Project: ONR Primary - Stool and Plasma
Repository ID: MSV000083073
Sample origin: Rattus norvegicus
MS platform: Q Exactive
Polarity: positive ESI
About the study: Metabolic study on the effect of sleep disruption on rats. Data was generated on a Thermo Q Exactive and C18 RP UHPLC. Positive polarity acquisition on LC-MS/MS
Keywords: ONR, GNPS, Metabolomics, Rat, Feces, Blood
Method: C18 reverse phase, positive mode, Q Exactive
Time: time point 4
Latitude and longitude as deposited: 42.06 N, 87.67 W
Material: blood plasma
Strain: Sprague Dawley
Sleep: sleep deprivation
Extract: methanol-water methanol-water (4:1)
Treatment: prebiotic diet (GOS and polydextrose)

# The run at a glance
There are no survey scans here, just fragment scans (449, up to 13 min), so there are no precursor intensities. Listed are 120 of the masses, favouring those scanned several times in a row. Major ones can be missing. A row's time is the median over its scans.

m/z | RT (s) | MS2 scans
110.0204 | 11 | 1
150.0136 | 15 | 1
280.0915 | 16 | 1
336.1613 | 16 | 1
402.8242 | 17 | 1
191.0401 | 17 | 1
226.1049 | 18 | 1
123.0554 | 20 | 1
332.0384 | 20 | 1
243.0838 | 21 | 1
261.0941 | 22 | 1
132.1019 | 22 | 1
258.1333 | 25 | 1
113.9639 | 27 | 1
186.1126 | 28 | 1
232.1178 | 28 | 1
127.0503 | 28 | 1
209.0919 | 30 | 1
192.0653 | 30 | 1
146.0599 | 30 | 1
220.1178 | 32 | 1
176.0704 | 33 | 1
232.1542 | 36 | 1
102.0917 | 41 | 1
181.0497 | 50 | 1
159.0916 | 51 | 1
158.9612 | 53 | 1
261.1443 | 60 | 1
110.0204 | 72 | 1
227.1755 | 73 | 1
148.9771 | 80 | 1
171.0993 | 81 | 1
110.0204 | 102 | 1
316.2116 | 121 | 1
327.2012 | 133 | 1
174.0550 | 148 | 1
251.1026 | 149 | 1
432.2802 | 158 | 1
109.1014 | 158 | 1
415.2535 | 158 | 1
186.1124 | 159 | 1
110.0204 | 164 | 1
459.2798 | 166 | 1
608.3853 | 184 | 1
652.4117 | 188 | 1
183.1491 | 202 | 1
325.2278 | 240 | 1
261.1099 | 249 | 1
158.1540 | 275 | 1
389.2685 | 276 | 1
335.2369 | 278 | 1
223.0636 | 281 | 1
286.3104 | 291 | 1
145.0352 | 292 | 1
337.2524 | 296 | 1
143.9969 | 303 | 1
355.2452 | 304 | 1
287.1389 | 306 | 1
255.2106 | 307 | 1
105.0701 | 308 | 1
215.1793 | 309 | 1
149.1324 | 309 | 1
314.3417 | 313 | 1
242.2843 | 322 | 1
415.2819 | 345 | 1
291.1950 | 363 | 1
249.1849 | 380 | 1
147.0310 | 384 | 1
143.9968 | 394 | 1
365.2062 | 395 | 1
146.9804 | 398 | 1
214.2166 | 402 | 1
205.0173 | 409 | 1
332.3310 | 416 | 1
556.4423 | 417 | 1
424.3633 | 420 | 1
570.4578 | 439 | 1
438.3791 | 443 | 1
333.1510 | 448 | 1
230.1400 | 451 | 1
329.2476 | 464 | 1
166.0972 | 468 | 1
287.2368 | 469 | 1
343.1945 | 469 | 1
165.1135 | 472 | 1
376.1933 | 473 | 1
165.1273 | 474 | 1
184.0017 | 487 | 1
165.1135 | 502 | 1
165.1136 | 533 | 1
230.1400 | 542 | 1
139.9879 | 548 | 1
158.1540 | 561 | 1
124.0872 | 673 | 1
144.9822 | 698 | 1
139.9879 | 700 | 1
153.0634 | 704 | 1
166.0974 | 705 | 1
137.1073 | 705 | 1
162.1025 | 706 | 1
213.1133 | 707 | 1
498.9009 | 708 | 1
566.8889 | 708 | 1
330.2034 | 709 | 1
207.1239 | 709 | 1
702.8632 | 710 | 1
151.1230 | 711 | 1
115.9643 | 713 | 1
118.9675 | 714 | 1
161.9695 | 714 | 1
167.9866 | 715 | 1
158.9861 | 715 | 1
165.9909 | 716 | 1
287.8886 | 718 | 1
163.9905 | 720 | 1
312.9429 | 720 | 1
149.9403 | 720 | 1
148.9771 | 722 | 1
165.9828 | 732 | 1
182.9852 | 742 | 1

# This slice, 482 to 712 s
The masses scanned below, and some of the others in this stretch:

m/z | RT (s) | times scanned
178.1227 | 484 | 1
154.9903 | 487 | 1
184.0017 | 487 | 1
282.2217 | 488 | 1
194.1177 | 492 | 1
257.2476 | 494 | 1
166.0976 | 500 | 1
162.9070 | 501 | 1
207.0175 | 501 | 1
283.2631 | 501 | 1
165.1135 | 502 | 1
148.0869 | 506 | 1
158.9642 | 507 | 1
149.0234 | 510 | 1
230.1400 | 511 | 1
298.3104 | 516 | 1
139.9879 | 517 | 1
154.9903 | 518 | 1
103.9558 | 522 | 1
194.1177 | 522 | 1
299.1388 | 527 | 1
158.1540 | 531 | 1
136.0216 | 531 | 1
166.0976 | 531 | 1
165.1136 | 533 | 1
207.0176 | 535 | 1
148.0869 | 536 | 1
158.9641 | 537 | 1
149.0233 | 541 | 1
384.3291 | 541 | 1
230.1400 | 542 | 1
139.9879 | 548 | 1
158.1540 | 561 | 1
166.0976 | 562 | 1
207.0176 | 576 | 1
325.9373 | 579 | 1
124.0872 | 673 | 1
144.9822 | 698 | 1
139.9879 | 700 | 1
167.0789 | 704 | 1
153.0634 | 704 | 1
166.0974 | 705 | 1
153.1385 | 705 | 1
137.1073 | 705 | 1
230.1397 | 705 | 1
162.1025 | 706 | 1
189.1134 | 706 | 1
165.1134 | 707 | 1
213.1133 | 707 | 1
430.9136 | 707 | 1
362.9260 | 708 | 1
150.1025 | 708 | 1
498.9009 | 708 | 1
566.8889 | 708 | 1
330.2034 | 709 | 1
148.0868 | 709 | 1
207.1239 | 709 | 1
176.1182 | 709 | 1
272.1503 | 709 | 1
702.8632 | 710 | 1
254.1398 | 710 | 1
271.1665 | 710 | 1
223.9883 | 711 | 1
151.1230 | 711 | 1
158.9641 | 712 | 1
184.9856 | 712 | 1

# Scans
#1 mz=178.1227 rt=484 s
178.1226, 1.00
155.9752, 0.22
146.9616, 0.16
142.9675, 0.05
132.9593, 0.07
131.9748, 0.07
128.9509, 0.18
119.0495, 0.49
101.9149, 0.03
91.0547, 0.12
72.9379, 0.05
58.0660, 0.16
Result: Precursor loses C3H9N to 119.0495. Ion formula C11H16NO+; adduct and structure open.

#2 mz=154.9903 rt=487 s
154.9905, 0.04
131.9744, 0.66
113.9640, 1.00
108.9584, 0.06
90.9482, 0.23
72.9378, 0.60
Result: Reads as inorganic or metal-containing ion. Confidence 0.80.

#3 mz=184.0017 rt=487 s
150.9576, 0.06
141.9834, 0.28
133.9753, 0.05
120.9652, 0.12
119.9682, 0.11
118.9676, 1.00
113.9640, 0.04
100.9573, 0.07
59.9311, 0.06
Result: Reads as inorganic or metal-containing ion. Confidence 0.80.

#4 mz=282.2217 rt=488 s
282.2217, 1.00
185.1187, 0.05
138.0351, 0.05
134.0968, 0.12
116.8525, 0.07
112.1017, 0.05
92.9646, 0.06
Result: C20H28N+; most likely C20H27N as [M+H]+. No structure assigned.

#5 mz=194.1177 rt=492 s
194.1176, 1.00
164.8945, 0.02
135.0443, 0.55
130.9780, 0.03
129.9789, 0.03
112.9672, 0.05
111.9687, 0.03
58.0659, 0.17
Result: Precursor loses C3H9N to 135.0443. [M]+ of C11H16NO2; best candidate, uncertain: (4-carboxyphenyl)methyl-trimethylazanium, C[N+](C)(C)Cc1ccc(C(=O)O)cc1. Confidence 0.57.
Chance of each structure for C11H16NO2 [M]+:
- (4-carboxyphenyl)methyl-trimethylazanium, C[N+](C)(C)Cc1ccc(C(=O)O)cc1: 57%
- (3-carboxyphenyl)methyl-trimethylazanium, C[N+](C)(C)Cc1cccc(C(=O)O)c1: 6%
- something else: 37%

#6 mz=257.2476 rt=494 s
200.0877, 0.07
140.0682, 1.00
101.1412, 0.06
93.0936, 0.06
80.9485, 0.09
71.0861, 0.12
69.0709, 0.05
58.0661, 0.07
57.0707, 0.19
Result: C16H33O2+; most likely C16H32O2 as [M+H]+. No structure assigned. Much of the strong signal is not assigned to this ion.

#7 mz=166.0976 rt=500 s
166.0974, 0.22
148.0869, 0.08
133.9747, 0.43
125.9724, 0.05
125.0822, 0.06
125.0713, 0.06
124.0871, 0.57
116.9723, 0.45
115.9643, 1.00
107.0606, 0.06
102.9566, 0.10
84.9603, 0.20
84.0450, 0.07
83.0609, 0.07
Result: Precursor loses C2H2O to 124.0871. Ion formula C8H12N3O+; adduct and structure open. A better scan would help confirm this. Much of the strong signal is not assigned to this ion.

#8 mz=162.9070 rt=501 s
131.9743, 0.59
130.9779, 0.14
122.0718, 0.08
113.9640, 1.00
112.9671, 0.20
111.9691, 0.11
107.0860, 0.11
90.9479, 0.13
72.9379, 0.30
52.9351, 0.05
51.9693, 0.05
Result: Reads as inorganic or metal-containing ion. Confidence 0.80.

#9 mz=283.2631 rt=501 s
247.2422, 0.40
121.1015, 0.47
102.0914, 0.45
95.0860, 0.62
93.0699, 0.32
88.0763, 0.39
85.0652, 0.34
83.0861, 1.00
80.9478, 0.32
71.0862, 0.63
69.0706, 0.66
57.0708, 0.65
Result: Precursor loses 2 H2O to 247.2422. A weak lead: FA 18:1, C18H34O2, [M+H]+. Confidence 0.59.

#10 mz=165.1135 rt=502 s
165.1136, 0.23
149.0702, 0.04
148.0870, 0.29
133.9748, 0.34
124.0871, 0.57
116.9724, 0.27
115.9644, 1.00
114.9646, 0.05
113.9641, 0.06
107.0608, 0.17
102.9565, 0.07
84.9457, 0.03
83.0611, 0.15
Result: Precursor loses NH3 to 148.0870. Ion formula probably C8H13N4+. Much of the strong signal is not assigned to this ion.

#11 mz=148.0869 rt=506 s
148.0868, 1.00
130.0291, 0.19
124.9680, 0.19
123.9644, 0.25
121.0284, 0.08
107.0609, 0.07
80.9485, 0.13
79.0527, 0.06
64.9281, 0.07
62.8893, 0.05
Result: Ion formula probably C8H10N3+.

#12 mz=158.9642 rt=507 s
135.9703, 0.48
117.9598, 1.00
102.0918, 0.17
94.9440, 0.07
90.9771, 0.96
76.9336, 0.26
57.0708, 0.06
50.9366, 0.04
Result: Reads as salt cluster ion. Confidence 0.80.

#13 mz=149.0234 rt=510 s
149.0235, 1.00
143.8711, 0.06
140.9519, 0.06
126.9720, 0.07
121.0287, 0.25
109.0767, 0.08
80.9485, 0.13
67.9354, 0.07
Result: Precursor loses CO to 121.0287. Ion formula probably C8H5O3+.

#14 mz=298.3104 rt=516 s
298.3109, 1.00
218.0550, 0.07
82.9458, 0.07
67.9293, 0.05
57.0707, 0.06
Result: Ion formula C19H40NO+; adduct and structure open.

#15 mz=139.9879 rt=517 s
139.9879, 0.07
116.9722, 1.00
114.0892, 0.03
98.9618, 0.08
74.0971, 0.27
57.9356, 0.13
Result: Reads as inorganic or metal-containing ion. A better scan would help confirm this. Confidence 0.78.

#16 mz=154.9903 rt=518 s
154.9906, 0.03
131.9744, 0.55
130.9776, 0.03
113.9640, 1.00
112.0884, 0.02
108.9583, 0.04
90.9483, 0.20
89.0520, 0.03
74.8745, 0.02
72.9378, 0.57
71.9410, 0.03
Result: Reads as inorganic or metal-containing ion. Confidence 0.80.

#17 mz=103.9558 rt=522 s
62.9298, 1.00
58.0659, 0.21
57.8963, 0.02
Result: Reads as inorganic or metal-containing ion. A better scan would help confirm this. Confidence 0.74.

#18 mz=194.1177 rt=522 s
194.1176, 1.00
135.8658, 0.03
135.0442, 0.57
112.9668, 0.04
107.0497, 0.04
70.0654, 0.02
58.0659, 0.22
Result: Precursor loses C3H9N to 135.0442. [M]+ of C11H16NO2; best candidate, uncertain: (4-carboxyphenyl)methyl-trimethylazanium, C[N+](C)(C)Cc1ccc(C(=O)O)cc1. Confidence 0.58.
Chance of each structure for C11H16NO2 [M]+:
- (4-carboxyphenyl)methyl-trimethylazanium, C[N+](C)(C)Cc1ccc(C(=O)O)cc1: 58%
- (3-carboxyphenyl)methyl-trimethylazanium, C[N+](C)(C)Cc1cccc(C(=O)O)c1: 6%
- something else: 36%

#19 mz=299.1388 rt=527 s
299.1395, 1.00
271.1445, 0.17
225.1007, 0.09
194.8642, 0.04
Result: Precursor loses CO to 271.1445. C17H19N2O3+; most likely C17H18N2O3 as [M+H]+. No structure assigned. Confidence 0.79.

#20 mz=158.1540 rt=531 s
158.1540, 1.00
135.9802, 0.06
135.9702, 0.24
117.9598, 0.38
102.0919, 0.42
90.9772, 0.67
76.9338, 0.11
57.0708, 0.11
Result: Precursor loses C4H8 to 102.0919. C9H20NO+; most likely C9H19NO as [M+H]+. No structure assigned.

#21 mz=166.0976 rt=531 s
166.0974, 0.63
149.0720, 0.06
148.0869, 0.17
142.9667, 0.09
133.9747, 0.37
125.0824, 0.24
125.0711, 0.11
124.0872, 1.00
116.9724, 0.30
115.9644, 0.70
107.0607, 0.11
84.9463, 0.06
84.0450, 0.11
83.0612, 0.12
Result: Precursor loses H2O to 148.0869, C2H2O to 124.0872. C8H12N3O+; most likely C8H11N3O as [M+H]+. No structure assigned. A better scan would help confirm this. Confidence 0.88.

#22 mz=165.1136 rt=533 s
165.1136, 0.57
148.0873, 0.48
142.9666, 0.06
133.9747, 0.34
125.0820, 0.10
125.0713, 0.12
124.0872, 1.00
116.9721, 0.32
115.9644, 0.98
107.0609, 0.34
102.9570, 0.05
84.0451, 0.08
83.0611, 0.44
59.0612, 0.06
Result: Precursor loses NH3 to 148.0873. Ion formula probably C8H13N4+. Confidence 0.88.

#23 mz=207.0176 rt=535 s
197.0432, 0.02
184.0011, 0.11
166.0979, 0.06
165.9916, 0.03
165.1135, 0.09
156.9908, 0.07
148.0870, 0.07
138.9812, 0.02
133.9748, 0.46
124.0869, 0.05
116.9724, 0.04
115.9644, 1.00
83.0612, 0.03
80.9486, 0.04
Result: No confident formula. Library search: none.

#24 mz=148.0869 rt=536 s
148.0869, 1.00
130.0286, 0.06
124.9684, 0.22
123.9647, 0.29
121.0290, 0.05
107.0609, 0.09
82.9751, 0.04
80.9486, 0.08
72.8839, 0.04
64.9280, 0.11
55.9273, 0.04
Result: Ion formula probably C8H10N3+.

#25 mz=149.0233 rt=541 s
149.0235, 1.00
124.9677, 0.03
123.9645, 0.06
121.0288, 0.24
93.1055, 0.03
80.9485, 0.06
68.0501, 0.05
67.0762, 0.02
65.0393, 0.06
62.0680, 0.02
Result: Ion formula C8H5O3+; adduct and structure open. Confidence 1.00.

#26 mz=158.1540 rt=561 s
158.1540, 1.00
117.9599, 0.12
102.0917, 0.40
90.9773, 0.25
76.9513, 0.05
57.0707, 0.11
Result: C9H20NO+; most likely C9H19NO as [M+H]+. No structure assigned. Confidence 0.90.
Chance of each structure for C9H19NO [M+H]+:
- N,N-dibutylformamide, CCCCN(C=O)CCCC: 39%
- N-tert-butyl-2,2-dimethylpropanamide, CC(C)(C)NC(=O)C(C)(C)C: 7%
- something else: 54%

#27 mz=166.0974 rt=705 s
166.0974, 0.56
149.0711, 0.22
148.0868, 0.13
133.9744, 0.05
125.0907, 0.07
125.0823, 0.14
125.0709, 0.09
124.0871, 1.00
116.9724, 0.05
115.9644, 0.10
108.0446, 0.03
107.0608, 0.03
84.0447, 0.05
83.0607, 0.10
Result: C8H12N3O+; most likely C8H11N3O as [M+H]+. No structure assigned. Confidence 0.86.
Chance of each structure for C8H11N3O [M+H]+:
- N-(2,5-dimethylpyrimidin-4-yl)acetamide, CC(=O)Nc1nc(C)ncc1C (in silico): 9%
- CC(=O)Nc1cnc(C)nc1C (in silico): 4%
- CC(=O)Nc1nc(C)cnc1C (in silico): 4%
- something else: 83%

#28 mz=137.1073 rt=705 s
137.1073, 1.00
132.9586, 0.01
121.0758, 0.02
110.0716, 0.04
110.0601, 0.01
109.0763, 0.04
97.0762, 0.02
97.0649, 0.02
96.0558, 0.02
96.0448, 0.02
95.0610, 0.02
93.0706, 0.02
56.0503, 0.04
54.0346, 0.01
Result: Ion formula C8H13N2+; adduct and structure open. Confidence 0.98.

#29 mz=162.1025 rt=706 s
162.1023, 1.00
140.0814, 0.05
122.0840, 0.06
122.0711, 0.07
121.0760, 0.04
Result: Ion formula C9H12N3+; adduct and structure open. Confidence 0.99.

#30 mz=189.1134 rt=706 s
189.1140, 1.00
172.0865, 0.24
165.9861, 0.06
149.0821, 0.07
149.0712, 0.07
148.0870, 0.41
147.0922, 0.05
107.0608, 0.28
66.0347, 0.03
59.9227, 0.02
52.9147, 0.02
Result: Ion formula C10H13N4+; adduct and structure open. Confidence 1.00.

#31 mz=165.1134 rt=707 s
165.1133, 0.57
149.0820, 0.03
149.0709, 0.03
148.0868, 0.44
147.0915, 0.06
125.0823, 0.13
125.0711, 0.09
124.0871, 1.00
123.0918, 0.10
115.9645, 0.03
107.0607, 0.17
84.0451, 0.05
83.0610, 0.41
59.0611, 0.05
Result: Ion formula C8H13N4+; adduct and structure open. Confidence 1.00.

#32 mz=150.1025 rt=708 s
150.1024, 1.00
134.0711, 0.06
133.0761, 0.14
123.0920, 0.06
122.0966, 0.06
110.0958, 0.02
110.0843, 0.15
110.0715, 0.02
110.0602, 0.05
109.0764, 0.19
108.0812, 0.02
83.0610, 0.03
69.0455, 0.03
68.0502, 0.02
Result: Ion formula C8H12N3+; adduct and structure open. Confidence 1.00.

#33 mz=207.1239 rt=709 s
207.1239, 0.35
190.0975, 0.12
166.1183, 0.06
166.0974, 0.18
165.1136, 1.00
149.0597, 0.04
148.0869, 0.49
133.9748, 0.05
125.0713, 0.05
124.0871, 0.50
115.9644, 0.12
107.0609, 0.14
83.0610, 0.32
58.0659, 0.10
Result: Ion formula C10H15N4O+; adduct and structure open. Confidence 0.99.

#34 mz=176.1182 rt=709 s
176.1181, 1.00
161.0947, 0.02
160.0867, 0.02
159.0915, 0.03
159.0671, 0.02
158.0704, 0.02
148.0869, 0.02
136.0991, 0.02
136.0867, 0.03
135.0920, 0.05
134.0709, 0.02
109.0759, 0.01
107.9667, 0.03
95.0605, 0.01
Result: Ion formula C10H14N3+; adduct and structure open. Confidence 0.99.

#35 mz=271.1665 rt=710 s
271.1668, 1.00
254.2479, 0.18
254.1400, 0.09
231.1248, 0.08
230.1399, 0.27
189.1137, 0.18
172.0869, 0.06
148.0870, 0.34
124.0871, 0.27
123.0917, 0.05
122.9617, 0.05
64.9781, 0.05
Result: Ion formula C14H19N6+; adduct and structure open. This ion alone may not settle the call. Confidence 0.98.

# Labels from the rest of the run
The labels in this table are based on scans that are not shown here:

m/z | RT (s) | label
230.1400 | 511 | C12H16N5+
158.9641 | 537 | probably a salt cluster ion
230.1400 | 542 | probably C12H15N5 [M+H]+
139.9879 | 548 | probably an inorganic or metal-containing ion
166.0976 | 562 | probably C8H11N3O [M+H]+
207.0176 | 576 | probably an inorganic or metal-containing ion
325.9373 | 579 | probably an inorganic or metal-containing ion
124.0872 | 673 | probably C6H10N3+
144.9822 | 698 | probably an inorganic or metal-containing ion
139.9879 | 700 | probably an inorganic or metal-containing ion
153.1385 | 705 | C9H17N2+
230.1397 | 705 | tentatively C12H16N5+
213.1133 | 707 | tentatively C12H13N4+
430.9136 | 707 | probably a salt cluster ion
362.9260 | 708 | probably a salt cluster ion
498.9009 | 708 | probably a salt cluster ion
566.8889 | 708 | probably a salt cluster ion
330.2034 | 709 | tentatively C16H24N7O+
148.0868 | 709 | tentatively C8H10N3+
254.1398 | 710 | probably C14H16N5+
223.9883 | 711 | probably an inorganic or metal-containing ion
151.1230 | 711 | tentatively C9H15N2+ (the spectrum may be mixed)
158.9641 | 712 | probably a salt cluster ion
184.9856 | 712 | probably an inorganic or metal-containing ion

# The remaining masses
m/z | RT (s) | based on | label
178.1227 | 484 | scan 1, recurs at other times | probably C11H16NO+ (perhaps background, or a peak's tail)
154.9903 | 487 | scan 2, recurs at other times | probably an inorganic or metal-containing ion (perhaps background, or a peak's tail)
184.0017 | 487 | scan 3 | probably an inorganic or metal-containing ion
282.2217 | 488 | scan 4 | probably C20H27N [M+H]+
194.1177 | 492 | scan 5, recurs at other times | tentatively (4-carboxyphenyl)methyl-trimethylazanium, C11H16NO2 [M]+, usually a lab contaminant (perhaps background, or a peak's tail)
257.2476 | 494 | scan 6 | probably C16H32O2 [M+H]+ (the spectrum may be mixed)
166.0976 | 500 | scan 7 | probably C8H12N3O+ (the spectrum may be mixed)
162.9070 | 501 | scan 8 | probably an inorganic or metal-containing ion
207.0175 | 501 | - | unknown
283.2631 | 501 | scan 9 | tentatively FA 18:1, C18H34O2 [M+H]+
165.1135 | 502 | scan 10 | tentatively C8H13N4+ (the spectrum may be mixed)
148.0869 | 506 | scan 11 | tentatively C8H10N3+
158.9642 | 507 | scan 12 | probably a salt cluster ion
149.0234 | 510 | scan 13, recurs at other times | tentatively C8H5O3+ (perhaps background, or a peak's tail)
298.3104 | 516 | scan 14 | probably C19H40NO+
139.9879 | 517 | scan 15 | probably an inorganic or metal-containing ion
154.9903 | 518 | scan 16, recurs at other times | probably an inorganic or metal-containing ion (perhaps background, or a peak's tail)
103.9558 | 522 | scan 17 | probably an inorganic or metal-containing ion
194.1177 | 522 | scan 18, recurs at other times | tentatively (4-carboxyphenyl)methyl-trimethylazanium, C11H16NO2 [M]+, usually a lab contaminant (perhaps background, or a peak's tail)
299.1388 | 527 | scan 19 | probably C17H18N2O3 [M+H]+
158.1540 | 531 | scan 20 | probably C9H19NO [M+H]+
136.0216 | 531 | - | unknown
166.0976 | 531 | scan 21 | probably C8H11N3O [M+H]+
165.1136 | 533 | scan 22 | tentatively C8H13N4+
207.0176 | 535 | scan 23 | unknown
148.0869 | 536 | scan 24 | tentatively C8H10N3+
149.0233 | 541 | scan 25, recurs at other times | C8H5O3+ (perhaps background, or a peak's tail)
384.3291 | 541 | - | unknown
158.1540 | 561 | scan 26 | probably C9H19NO [M+H]+
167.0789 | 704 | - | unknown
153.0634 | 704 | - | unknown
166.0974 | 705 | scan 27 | probably C8H11N3O [M+H]+
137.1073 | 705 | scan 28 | C8H13N2+
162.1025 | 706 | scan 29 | C9H12N3+
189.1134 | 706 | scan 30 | C10H13N4+
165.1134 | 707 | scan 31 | C8H13N4+
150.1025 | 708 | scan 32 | C8H12N3+
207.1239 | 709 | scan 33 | C10H15N4O+
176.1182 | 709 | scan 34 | C10H14N3+
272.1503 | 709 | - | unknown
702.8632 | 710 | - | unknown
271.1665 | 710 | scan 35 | probably C14H19N6+